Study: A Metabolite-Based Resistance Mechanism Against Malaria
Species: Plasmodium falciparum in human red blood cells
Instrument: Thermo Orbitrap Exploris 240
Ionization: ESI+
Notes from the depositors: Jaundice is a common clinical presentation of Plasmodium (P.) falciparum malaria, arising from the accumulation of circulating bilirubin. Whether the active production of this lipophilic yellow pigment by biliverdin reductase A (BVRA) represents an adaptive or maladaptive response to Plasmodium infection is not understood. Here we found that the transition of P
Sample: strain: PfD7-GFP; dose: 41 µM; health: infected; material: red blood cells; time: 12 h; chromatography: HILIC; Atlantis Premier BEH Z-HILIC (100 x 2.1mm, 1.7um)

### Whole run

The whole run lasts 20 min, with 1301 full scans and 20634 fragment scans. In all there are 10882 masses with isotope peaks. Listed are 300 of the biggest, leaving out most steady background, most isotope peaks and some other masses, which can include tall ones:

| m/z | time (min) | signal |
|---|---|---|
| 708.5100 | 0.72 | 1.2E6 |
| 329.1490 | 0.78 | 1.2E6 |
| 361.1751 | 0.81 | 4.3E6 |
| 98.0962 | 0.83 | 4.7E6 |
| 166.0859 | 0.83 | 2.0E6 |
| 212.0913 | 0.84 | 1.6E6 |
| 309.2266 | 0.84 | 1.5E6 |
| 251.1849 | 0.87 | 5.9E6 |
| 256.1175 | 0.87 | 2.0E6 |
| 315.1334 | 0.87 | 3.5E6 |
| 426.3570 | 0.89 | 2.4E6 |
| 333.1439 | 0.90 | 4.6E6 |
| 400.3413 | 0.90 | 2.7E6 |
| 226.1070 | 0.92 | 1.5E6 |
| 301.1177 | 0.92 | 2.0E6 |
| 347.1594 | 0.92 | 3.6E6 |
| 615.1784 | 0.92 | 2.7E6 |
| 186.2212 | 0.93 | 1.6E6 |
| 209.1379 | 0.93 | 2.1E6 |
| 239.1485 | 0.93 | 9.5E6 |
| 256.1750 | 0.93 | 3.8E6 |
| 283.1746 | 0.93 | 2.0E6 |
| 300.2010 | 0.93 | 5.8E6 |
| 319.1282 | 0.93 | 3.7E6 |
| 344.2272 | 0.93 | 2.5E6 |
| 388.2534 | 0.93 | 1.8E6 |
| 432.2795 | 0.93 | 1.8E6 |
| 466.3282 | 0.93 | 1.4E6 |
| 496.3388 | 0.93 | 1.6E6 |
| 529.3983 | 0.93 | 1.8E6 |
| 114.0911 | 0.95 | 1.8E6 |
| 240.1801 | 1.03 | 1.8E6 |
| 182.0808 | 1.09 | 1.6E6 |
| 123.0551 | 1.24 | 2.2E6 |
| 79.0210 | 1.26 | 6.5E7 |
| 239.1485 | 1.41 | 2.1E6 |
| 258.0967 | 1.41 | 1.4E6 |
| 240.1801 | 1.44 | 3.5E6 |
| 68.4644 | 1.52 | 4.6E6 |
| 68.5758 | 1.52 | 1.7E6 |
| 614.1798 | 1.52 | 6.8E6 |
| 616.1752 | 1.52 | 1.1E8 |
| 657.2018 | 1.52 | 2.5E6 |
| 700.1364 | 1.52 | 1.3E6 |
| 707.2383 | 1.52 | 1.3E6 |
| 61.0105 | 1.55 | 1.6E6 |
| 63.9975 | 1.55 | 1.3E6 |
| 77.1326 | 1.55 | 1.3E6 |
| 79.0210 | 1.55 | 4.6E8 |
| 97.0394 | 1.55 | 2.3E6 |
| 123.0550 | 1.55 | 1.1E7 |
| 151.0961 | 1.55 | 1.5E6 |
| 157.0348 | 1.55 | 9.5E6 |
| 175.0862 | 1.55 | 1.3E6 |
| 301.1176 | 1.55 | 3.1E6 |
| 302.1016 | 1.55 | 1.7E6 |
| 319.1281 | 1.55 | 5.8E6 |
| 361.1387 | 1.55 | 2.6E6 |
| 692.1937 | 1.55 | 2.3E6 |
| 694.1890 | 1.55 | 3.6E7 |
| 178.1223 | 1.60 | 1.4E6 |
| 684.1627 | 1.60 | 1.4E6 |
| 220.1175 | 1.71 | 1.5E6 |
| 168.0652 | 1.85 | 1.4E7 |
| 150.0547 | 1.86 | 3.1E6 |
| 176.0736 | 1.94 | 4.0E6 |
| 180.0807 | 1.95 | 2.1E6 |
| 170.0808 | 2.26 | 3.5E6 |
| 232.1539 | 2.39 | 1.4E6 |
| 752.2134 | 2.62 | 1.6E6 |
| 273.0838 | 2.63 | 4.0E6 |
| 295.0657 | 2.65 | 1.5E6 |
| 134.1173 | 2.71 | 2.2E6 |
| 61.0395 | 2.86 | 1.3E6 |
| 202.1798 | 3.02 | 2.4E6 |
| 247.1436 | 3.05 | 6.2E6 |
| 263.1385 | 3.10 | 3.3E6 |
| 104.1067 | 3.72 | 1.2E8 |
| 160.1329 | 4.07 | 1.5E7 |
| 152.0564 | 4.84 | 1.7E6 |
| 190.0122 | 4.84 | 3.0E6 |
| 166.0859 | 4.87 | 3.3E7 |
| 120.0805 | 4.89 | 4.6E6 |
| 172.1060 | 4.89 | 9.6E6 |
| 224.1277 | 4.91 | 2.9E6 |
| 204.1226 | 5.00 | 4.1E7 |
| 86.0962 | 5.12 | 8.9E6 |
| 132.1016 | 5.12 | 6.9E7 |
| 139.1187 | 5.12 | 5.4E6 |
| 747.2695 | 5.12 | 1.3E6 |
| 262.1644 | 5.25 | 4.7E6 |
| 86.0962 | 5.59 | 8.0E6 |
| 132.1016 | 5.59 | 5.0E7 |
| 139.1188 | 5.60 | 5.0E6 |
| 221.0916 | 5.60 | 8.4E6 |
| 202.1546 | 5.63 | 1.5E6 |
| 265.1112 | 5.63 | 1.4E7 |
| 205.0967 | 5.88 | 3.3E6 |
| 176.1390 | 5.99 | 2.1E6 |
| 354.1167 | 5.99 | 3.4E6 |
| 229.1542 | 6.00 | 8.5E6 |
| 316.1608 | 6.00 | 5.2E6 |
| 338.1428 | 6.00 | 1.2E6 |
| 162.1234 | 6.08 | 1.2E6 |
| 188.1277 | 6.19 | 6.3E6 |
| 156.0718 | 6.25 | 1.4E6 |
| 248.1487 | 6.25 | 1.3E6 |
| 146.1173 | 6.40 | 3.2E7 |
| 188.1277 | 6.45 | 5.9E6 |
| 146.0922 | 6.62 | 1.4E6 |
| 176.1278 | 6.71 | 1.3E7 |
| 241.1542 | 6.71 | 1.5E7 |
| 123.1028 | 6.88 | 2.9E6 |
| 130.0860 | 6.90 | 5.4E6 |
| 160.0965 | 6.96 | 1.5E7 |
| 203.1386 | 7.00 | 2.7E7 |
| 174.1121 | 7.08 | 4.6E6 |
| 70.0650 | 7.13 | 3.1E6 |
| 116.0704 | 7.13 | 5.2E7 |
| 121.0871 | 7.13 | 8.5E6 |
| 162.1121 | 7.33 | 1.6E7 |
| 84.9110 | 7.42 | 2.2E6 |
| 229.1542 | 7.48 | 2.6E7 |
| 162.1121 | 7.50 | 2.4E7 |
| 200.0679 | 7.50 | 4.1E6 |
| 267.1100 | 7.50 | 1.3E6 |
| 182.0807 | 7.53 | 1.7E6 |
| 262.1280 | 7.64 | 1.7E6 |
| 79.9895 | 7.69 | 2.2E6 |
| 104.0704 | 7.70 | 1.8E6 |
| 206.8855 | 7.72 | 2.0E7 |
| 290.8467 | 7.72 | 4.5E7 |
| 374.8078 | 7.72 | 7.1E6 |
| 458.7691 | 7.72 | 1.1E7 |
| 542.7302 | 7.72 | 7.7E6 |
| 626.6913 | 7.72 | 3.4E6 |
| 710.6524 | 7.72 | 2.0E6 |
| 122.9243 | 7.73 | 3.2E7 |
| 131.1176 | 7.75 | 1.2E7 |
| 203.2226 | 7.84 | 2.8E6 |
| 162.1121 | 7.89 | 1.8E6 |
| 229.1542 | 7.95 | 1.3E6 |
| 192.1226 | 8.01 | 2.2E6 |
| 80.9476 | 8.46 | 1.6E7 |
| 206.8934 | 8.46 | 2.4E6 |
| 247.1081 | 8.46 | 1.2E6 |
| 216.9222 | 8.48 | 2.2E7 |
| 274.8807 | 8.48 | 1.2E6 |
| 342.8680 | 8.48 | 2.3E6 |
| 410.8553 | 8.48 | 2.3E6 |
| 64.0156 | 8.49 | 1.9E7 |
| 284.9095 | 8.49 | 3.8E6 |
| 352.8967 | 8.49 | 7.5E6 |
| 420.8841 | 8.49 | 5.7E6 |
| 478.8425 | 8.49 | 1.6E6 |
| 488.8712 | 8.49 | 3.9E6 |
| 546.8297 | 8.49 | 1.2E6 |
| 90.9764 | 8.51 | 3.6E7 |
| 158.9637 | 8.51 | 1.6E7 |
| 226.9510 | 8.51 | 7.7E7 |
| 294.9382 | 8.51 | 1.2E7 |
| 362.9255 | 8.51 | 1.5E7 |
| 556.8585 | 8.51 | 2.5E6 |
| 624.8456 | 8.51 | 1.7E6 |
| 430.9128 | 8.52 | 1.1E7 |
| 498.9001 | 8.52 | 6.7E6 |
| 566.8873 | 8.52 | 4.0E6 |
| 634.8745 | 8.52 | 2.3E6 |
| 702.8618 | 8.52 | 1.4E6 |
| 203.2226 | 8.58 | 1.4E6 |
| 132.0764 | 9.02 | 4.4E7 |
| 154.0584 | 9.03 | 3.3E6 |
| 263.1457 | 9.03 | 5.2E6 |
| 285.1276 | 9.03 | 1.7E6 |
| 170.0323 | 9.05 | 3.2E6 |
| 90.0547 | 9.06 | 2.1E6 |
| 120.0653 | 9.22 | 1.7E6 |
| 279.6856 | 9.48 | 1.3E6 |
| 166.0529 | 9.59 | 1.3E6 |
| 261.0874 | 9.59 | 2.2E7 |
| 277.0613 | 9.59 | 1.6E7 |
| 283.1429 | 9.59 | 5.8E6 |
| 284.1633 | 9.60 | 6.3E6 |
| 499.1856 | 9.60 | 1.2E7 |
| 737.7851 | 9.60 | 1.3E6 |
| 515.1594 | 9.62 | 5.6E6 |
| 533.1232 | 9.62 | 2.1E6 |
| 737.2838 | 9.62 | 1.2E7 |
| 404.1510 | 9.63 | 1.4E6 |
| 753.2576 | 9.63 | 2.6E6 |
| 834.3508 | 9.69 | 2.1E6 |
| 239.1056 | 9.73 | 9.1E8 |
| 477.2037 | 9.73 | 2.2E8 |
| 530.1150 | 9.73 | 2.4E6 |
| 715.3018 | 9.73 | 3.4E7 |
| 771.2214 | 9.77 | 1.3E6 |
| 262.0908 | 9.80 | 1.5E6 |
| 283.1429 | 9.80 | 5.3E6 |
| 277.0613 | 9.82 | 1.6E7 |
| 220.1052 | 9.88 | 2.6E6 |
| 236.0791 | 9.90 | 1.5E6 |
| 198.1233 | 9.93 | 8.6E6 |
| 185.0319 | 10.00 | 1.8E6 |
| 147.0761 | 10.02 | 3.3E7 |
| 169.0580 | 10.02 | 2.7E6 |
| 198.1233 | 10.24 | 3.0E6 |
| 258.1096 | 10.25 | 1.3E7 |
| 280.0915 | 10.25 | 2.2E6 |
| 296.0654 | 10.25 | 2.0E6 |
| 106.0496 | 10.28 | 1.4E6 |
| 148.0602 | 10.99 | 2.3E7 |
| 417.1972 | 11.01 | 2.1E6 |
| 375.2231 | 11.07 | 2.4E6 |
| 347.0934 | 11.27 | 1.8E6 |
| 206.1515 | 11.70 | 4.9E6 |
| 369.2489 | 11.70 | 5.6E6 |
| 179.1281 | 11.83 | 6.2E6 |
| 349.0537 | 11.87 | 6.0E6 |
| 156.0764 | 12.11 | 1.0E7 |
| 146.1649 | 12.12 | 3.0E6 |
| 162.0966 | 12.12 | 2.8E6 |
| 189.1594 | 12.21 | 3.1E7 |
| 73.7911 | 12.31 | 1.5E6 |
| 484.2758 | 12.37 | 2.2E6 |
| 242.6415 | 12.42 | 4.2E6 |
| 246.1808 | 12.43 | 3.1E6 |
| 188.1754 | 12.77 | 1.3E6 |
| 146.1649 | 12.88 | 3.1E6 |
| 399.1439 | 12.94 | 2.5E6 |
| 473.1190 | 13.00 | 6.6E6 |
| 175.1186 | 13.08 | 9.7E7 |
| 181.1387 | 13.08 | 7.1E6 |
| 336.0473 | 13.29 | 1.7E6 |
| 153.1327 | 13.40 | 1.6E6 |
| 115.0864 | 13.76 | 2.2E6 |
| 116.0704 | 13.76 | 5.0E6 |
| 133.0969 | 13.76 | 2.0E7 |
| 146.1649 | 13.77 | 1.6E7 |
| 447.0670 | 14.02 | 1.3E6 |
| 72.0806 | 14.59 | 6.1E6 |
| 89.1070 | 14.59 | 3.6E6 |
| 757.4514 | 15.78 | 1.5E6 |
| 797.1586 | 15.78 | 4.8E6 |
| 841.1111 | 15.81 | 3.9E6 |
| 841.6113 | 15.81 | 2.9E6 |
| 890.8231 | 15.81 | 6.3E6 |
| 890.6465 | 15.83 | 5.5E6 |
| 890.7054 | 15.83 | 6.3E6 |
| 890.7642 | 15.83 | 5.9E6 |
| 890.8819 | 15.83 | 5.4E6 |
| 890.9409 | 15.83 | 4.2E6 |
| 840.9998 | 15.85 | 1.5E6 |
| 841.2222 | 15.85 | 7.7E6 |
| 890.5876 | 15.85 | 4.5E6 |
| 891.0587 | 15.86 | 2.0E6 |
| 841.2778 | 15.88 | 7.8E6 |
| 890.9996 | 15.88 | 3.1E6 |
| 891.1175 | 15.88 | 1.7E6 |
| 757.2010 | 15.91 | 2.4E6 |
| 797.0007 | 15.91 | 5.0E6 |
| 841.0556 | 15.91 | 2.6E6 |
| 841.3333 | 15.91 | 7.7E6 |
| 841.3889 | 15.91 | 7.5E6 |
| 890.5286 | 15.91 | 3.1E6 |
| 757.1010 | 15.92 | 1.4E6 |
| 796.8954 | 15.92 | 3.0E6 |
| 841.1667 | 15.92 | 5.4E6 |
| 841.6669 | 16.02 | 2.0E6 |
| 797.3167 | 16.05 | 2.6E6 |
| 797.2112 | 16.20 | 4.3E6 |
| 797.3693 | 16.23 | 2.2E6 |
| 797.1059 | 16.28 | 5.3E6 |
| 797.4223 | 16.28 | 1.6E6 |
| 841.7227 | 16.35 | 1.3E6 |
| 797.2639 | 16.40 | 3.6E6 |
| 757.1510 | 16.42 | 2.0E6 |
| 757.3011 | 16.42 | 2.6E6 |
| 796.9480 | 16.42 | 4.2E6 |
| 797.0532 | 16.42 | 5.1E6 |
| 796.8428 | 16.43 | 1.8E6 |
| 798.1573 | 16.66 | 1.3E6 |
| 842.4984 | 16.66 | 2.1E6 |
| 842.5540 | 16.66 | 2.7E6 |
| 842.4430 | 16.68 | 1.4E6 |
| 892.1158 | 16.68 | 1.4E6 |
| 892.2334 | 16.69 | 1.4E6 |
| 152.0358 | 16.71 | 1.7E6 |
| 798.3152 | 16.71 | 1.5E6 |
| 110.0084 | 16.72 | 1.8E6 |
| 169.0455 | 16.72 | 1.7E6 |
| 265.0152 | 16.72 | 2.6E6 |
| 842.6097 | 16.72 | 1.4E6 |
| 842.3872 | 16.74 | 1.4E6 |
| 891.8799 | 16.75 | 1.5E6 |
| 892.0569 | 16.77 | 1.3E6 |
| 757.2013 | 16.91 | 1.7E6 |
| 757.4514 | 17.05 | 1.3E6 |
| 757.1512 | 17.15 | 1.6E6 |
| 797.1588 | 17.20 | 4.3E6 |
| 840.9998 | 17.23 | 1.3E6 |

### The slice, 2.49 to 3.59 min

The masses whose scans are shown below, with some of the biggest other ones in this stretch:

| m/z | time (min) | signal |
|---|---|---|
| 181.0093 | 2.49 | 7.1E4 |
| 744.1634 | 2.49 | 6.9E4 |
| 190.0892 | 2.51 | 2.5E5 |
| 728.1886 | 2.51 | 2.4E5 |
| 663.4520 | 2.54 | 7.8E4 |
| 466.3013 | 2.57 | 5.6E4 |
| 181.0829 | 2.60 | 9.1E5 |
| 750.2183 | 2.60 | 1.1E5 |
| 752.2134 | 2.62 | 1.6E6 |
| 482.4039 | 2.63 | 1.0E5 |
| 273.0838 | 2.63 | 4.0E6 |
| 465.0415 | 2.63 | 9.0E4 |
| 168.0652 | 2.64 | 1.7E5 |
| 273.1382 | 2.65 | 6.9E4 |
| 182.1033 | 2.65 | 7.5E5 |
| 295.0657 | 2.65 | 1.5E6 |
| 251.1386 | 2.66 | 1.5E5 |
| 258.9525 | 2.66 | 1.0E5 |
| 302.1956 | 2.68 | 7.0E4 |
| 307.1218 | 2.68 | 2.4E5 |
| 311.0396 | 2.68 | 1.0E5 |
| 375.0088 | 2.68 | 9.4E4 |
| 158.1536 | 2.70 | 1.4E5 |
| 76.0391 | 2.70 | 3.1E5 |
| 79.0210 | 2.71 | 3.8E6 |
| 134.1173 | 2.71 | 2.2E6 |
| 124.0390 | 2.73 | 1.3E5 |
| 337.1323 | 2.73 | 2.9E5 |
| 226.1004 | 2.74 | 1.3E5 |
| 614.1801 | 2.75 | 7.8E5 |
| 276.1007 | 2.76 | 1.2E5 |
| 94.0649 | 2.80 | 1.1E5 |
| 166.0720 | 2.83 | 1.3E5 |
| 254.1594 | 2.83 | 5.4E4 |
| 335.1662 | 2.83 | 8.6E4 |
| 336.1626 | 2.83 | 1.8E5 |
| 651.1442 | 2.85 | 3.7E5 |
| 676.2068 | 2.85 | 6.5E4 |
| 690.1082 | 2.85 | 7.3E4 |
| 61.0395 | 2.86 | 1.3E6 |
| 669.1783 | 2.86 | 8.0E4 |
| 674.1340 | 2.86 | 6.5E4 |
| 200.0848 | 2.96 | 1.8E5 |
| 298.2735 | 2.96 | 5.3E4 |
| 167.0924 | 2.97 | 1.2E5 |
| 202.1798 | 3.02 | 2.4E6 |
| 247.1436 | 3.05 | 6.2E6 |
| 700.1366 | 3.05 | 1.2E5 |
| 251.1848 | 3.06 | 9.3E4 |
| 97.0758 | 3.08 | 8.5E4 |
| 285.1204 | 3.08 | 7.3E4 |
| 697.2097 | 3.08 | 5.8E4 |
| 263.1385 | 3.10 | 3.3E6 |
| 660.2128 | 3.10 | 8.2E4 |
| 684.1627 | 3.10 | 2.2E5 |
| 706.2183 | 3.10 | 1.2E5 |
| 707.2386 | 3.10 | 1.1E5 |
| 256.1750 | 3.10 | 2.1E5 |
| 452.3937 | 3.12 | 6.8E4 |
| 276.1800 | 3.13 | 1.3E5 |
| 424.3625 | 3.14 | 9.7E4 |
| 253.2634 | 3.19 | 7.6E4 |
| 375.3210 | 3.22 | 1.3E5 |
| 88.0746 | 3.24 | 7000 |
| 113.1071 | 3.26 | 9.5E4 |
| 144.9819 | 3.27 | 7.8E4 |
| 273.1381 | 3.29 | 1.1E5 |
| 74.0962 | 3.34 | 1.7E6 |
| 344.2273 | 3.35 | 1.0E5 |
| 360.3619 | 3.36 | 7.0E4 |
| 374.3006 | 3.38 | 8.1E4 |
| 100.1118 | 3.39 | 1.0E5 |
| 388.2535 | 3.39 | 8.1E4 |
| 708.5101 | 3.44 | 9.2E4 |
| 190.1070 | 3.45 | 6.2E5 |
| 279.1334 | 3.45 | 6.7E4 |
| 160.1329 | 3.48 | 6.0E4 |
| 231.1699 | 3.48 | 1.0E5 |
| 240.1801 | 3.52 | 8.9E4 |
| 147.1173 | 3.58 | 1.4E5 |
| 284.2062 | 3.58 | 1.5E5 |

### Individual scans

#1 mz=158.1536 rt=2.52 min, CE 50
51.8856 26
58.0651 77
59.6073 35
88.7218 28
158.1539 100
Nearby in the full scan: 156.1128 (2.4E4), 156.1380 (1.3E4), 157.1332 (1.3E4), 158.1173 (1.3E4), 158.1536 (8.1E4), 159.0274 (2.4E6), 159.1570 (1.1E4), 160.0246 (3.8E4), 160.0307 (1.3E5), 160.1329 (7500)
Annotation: The ion is C9H20NO+. A better scan would help confirm this.

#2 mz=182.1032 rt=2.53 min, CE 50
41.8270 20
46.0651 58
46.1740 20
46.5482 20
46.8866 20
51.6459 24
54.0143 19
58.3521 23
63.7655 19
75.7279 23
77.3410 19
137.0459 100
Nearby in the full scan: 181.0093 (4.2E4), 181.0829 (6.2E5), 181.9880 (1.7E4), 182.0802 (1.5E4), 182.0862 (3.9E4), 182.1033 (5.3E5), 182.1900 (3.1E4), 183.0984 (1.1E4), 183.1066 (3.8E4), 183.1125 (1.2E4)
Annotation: Ion C7H12N5O+, likely [M+H]+ of C7H11N5O; structure open. Some main peaks are unassigned, so the spectrum may be mixed.

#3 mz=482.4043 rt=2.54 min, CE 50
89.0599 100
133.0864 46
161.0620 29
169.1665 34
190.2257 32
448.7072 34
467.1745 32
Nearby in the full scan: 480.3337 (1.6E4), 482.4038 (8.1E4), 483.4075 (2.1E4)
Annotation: The ion is C25H56NO7+. A better scan would help confirm this. Some main peaks are unassigned, so the spectrum may be mixed.

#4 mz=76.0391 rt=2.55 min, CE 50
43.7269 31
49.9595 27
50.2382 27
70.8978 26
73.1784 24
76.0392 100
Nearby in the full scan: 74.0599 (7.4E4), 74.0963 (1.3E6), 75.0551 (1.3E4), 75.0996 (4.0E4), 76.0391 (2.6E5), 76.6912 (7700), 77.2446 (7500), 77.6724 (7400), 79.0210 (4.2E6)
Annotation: Ion formula probably C2H6NO2+. May be an in-source fragment. Some main peaks are unassigned, so the spectrum may be mixed.

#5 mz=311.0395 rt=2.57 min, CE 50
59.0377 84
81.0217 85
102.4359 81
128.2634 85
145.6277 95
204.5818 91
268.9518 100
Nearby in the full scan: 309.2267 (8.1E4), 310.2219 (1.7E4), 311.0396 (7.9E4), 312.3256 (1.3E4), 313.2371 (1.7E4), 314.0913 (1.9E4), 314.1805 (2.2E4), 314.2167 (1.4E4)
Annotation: Ion formula probably C10H8KN8O2+. Another ion of the same compound would help confirm this. Some main peaks are unassigned, so the spectrum may be mixed.

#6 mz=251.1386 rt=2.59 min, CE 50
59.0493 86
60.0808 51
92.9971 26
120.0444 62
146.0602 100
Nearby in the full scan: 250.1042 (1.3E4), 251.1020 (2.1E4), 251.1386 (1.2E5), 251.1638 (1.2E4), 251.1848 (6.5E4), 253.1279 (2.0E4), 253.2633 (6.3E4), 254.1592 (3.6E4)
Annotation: Ion formula probably C13H19N2O3+.
Fragment ions: 59.0493: C3H7O+ loss of C10H12N2O2; 60.0808: C3H10N+ loss of C10H9NO3; 120.0444: C7H6NO+ loss of C6H13NO2; 146.0602: C9H8NO+ loss of C4H11NO2

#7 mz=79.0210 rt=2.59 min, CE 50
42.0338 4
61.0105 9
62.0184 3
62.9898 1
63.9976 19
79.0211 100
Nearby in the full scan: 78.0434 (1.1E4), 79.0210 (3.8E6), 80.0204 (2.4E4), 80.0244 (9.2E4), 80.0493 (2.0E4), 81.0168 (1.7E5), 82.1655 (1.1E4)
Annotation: [M+H]+ of C2H6OS, probably Dimethyl sulfoxide, C[S+](C)[O-].
Structure candidates for C2H6OS [M+H]+, most likely first: Dimethyl sulfoxide, C[S+](C)[O-] 0.89; none of these 0.11
Fragment ions: 61.0105: C2H5S+ loss of H2O; 62.9898: CH3OS+ loss of CH4; 79.0211: C2H7OS+ (precursor)

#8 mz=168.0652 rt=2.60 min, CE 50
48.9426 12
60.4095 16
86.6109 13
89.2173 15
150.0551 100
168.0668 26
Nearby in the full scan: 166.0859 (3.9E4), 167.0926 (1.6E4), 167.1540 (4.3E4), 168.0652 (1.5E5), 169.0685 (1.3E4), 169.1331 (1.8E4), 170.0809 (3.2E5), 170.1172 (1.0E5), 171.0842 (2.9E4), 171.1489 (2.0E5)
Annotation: Ion C8H10NO3+, likely [M+H]+ of C8H9NO3; structure open. A better scan would help confirm this.
Structure candidates for C8H9NO3 [M+H]+, most likely first: Pyridoxal, Cc1ncc(CO)c(C=O)c1O 0.26; none of these 0.74
Fragment ions: 150.0551: C8H8NO2+ loss of H2O; 168.0668: C8H10NO3+ (precursor)

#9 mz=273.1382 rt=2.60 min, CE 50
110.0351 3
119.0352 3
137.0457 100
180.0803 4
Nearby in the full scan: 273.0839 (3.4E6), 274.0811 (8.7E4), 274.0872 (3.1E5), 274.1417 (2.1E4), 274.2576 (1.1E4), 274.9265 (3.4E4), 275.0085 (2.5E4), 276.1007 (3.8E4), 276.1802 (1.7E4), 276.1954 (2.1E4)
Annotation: The ion is C19H17N2+. A better scan would help confirm this. Some main peaks are unassigned, so the spectrum may be mixed. The spectrum may be mixed.

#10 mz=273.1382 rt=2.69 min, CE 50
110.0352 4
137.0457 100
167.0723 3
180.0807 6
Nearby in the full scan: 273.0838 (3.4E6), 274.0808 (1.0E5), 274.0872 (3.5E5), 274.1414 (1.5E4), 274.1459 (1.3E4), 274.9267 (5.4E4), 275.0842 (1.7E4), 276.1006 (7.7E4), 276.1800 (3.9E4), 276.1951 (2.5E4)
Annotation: Ion formula probably C19H17N2+. A better scan would help confirm this. Some main peaks are unassigned, so the spectrum may be mixed. The spectrum may be mixed.

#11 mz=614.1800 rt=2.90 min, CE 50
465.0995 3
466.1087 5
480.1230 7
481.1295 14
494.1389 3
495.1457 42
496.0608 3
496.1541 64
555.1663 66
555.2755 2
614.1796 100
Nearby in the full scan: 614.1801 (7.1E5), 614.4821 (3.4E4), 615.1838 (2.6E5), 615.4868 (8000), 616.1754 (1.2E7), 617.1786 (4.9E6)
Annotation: No annotation.

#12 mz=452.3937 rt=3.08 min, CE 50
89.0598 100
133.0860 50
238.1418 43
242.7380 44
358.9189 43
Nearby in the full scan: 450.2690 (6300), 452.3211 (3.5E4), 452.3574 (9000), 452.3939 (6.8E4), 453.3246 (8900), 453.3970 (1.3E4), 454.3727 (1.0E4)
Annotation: Ion formula probably C24H54NO6+.
Structure candidates for C24H50O6 [M+NH4]+, most likely first: CCCCCCCCCCCCCCOCCOCCOCCOCCOCCO 0.16; none of these 0.84

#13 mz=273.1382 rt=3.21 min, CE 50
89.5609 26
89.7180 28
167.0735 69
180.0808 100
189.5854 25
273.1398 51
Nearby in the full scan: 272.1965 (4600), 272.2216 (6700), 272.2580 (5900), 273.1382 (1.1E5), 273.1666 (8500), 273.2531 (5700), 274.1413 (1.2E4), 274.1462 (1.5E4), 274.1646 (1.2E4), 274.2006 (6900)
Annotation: Ion C19H17N2+, likely [M+H]+ of C19H16N2; structure open.
Fragment ions: 167.0735: C12H9N+•; 180.0808: C13H10N+ loss of C6H7N; 273.1398: C19H17N2+ (precursor)

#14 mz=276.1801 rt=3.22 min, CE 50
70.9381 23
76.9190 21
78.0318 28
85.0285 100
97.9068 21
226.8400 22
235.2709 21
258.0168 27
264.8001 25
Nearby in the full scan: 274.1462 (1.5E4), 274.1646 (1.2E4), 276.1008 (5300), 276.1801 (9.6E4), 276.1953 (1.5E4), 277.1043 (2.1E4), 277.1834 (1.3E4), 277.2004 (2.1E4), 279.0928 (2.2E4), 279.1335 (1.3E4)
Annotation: Ion formula probably C13H26NO5+. Some main peaks are unassigned, so the spectrum may be mixed.

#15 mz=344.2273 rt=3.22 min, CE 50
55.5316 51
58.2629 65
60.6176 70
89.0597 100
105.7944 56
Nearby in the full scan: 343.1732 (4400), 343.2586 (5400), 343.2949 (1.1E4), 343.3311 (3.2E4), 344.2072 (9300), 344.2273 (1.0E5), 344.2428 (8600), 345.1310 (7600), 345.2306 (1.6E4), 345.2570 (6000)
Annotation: Ion formula probably C14H34NO8+. A better scan would help confirm this. Some main peaks are unassigned, so the spectrum may be mixed.

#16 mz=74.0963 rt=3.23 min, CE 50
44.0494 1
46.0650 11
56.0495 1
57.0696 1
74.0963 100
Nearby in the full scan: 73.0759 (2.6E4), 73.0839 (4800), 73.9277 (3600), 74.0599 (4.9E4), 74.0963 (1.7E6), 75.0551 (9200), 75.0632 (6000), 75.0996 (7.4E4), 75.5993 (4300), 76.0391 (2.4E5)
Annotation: The ion is C4H12N+. Class: Organonitrogen compounds. May be an in-source fragment.
Fragment ions: 44.0494: C2H6N+ loss of C2H6; 46.0650: C2H8N+ loss of C2H4; 57.0696: C4H9+ loss of NH3; 74.0963: C4H12N+ (precursor)

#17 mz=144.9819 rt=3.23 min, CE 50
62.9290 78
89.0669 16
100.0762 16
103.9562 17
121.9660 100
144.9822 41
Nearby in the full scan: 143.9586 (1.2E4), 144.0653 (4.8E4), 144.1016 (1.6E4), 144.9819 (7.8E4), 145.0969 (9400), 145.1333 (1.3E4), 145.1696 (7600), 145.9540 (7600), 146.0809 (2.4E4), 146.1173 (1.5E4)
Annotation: Reads as inorganic or metal-containing ion.

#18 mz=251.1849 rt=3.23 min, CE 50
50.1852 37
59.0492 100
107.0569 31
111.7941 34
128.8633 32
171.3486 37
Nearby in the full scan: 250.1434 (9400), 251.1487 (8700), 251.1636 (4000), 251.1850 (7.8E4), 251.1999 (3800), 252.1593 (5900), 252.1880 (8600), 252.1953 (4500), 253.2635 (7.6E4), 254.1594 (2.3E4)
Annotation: The ion is C12H27O5+. Some main peaks are unassigned, so the spectrum may be mixed.

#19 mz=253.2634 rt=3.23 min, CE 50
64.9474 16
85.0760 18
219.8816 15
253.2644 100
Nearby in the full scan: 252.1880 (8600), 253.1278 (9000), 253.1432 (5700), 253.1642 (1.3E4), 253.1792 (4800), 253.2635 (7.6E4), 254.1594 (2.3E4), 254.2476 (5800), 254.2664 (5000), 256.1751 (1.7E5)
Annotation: Ion formula probably C16H33N2+. A better scan would help confirm this.

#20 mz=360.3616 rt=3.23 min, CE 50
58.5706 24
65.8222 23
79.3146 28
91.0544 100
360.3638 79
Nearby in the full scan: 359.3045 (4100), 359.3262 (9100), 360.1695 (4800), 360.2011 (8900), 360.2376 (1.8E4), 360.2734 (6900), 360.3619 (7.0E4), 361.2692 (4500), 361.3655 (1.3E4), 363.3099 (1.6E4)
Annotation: The ion is C25H46N+. Class: Benzene and substituted derivatives. A better scan would help confirm this.
Fragment ions: 91.0544: C7H7+; 360.3638: C25H46N+ (precursor)

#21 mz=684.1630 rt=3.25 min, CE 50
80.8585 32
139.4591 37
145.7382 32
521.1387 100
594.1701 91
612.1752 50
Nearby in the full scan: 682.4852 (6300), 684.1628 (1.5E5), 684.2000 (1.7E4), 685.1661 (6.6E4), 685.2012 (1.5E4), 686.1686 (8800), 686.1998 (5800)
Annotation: Reads as siloxane background ion. A better scan would help confirm this.

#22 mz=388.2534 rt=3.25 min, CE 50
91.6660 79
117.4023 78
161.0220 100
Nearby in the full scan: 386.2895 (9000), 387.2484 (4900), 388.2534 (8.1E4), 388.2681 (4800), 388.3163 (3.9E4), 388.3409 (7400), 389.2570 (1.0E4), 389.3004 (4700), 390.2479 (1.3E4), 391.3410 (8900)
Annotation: Ion formula probably C16H38NO9+. A better scan would help confirm this. Some main peaks are unassigned, so the spectrum may be mixed.

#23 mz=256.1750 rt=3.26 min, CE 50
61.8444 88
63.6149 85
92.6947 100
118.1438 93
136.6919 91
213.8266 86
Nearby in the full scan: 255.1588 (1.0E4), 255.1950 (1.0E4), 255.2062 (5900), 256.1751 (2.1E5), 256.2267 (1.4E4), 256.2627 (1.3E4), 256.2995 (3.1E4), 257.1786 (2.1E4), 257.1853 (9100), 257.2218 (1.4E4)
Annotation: The ion is C10H26NO6+. Another ion of the same compound would help confirm this. Some main peaks are unassigned, so the spectrum may be mixed.

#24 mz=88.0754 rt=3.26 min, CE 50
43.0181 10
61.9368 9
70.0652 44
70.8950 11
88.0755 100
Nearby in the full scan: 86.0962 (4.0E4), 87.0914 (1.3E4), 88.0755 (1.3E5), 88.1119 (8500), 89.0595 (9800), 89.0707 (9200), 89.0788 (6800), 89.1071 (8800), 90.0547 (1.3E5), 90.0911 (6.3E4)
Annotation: Ion C4H10NO+, likely [M+H]+ of C4H9NO; structure open.
Structure candidates for C4H9NO [M+H]+, most likely first: 2-(1-Aziridinyl)ethanol, OCCN1CC1 0.14; 3-aminobut-3-en-2-ol, C=C(N)C(C)O 0.04; none of these 0.82
Fragment ions: 43.0181: C2H3O+ loss of C2H7N; 70.0652: C4H8N+ loss of H2O; 88.0755: C4H10NO+ (precursor)

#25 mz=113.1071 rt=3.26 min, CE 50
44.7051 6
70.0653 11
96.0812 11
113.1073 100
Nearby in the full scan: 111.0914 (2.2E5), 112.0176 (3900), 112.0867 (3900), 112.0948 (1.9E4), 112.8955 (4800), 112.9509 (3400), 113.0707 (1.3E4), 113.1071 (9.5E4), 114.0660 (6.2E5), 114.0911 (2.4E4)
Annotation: The ion is C6H13N2+.
Structure candidates for C6H12N2 [M+H]+, most likely first: 2,4,5-trimethyl-2,3-dihydro-1H-imidazole, CC1=C(C)NC(C)N1 0.06; 5,6-dimethyl-1,2,3,6-tetrahydropyrazine, CC1=NCCNC1C 0.06; 1,2,3,6,7,8-hexahydro-1,4-diazocine, C1=NCCNCCC1 0.06; 1-[(2R)-pyrrolidin-2-yl]ethanimine, CC(=N)C1CCCN1 0.03; none of these 0.79
Fragment ions: 70.0653: C4H8N+ loss of C2H5N; 96.0812: C6H10N+ loss of NH3; 113.1073: C6H13N2+ (precursor)

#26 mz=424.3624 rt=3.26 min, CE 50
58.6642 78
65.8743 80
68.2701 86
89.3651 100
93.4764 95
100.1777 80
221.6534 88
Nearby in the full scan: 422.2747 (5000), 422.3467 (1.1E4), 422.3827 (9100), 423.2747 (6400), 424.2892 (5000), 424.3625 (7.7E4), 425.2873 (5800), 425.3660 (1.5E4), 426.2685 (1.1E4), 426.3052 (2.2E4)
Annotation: Ion formula probably C22H50NO6+. A better scan would help confirm this. Some main peaks are unassigned, so the spectrum may be mixed.

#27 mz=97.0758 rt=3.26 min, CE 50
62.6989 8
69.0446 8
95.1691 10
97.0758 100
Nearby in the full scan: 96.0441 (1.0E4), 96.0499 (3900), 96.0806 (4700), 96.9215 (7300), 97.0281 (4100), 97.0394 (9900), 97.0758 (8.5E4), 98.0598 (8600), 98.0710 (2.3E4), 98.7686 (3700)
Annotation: The ion is C5H9N2+. A better scan would help confirm this.

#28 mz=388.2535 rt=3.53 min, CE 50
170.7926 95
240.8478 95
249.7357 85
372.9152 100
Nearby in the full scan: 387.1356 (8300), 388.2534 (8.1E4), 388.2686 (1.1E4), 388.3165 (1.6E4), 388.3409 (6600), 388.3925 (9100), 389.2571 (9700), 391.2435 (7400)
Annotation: Ion formula probably C16H38NO9+. A better scan would help confirm this. Some main peaks are unassigned, so the spectrum may be mixed.

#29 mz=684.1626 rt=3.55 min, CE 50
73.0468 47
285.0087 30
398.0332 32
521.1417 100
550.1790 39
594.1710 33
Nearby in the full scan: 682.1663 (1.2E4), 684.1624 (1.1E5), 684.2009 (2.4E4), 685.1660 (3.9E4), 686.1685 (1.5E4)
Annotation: Reads as siloxane background ion. A better scan would help confirm this.

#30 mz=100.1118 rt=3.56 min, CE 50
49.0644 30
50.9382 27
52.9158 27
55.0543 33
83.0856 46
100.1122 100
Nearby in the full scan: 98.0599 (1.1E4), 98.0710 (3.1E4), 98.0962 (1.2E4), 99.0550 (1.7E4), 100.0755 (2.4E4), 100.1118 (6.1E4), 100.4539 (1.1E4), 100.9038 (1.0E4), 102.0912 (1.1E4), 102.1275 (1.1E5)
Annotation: The ion is C6H14N+.

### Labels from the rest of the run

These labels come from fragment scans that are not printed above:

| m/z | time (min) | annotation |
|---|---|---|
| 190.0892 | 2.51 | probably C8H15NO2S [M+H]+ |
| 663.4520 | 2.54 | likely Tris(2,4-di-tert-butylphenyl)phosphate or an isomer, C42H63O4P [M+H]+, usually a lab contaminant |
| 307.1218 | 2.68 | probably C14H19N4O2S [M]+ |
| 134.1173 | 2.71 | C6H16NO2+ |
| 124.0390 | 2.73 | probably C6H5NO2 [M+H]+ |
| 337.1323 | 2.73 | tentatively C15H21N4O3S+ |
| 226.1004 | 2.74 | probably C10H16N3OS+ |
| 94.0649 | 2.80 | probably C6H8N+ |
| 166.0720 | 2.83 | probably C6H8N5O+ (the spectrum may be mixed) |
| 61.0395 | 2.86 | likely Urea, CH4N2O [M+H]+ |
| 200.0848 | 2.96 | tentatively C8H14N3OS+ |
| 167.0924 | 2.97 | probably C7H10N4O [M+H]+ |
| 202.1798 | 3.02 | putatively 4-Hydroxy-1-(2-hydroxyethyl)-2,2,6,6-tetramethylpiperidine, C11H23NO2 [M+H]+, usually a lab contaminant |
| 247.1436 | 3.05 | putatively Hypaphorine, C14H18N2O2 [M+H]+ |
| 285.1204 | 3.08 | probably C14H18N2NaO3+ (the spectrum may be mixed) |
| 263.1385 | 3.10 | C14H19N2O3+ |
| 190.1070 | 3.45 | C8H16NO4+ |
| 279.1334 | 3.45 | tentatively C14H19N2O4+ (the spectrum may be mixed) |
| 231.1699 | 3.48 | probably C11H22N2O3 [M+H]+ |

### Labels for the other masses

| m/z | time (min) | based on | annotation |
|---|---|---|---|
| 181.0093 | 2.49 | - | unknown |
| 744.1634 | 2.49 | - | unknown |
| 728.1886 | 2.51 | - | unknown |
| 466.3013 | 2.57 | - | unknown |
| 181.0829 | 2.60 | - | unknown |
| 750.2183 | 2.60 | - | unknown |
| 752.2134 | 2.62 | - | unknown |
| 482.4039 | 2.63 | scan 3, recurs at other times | probably C25H56NO7+ (the spectrum may be mixed) (perhaps background, or a peak's tail) |
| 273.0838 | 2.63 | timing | probably [M+H]+ of the molecule that gives 311.0396 (tentatively C10H8N8O2) |
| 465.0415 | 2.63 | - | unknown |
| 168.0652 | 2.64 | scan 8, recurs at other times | probably C8H9NO3 [M+H]+ (perhaps background, or a peak's tail) |
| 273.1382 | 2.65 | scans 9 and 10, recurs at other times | probably C19H17N2+ (the spectrum may be mixed) (perhaps background, or a peak's tail) |
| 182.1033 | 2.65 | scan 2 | probably C7H11N5O [M+H]+ (the spectrum may be mixed) |
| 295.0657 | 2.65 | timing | probably [M+Na]+ of the molecule that gives 311.0396 (tentatively C10H8N8O2) |
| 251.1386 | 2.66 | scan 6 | tentatively C13H19N2O3+ |
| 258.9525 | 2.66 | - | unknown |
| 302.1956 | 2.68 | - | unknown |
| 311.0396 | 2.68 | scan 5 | tentatively C10H8KN8O2+ (the spectrum may be mixed), which with 273.0838 and 295.0657 fits [M+K]+ of C10H8N8O2 |
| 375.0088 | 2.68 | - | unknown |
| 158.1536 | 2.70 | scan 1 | probably C9H20NO+ |
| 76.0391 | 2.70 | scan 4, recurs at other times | tentatively C2H6NO2+ (the spectrum may be mixed) (perhaps background, or a peak's tail) |
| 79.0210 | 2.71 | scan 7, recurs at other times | likely Dimethyl sulfoxide, C2H6OS [M+H]+, usually a lab contaminant (perhaps background, or a peak's tail) |
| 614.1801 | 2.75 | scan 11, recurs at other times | unknown (perhaps background, or a peak's tail) |
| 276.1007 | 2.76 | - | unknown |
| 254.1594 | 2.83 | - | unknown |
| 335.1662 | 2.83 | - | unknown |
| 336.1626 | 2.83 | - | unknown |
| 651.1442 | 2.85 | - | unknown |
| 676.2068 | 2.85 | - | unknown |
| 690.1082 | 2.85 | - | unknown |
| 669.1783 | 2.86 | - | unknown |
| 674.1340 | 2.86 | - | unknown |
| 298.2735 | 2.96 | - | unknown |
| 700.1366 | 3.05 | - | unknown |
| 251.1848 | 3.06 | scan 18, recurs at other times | probably C12H27O5+ (the spectrum may be mixed) (perhaps background, or a peak's tail) |
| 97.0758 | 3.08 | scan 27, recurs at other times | probably C5H9N2+ (perhaps background, or a peak's tail) |
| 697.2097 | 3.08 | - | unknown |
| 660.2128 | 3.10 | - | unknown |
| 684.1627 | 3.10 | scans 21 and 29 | probably a siloxane background ion |
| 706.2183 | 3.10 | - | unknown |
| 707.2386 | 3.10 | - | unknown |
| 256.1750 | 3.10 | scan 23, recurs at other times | probably C10H26NO6+ (the spectrum may be mixed) (perhaps background, or a peak's tail) |
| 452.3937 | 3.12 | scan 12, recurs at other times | tentatively C24H54NO6+ (perhaps background, or a peak's tail) |
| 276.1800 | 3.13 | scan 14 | tentatively C13H26NO5+ (the spectrum may be mixed) |
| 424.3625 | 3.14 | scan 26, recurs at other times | tentatively C22H50NO6+ (the spectrum may be mixed) (perhaps background, or a peak's tail) |
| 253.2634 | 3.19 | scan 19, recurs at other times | tentatively C16H33N2+ (perhaps background, or a peak's tail) |
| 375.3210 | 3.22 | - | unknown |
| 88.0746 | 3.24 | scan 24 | probably C4H9NO [M+H]+ |
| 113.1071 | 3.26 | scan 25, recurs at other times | C6H13N2+ (perhaps background, or a peak's tail) |
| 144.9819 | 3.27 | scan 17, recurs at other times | probably an inorganic or metal-containing ion (perhaps background, or a peak's tail) |
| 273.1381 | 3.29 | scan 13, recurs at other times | probably C19H16N2 [M+H]+ (perhaps background, or a peak's tail) |
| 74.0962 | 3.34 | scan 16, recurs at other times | C4H12N+ (perhaps background, or a peak's tail) |
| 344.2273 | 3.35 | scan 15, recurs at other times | tentatively C14H34NO8+ (the spectrum may be mixed) (perhaps background, or a peak's tail) |
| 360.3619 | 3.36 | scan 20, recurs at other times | probably C25H46N+ (perhaps background, or a peak's tail) |
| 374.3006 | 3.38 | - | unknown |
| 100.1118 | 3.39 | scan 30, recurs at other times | probably C6H14N+ (perhaps background, or a peak's tail) |
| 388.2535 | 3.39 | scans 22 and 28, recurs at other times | tentatively C16H38NO9+ (the spectrum may be mixed) (perhaps background, or a peak's tail) |
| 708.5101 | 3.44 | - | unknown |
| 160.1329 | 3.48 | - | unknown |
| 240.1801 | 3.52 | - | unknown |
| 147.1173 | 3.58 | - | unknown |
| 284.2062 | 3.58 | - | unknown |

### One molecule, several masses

- At 2.68 min, 3 masses probably come from one molecule, C10H8N8O2: 311.0396 [M+K]+, 273.0838 [M+H]+ and 295.0657 [M+Na]+.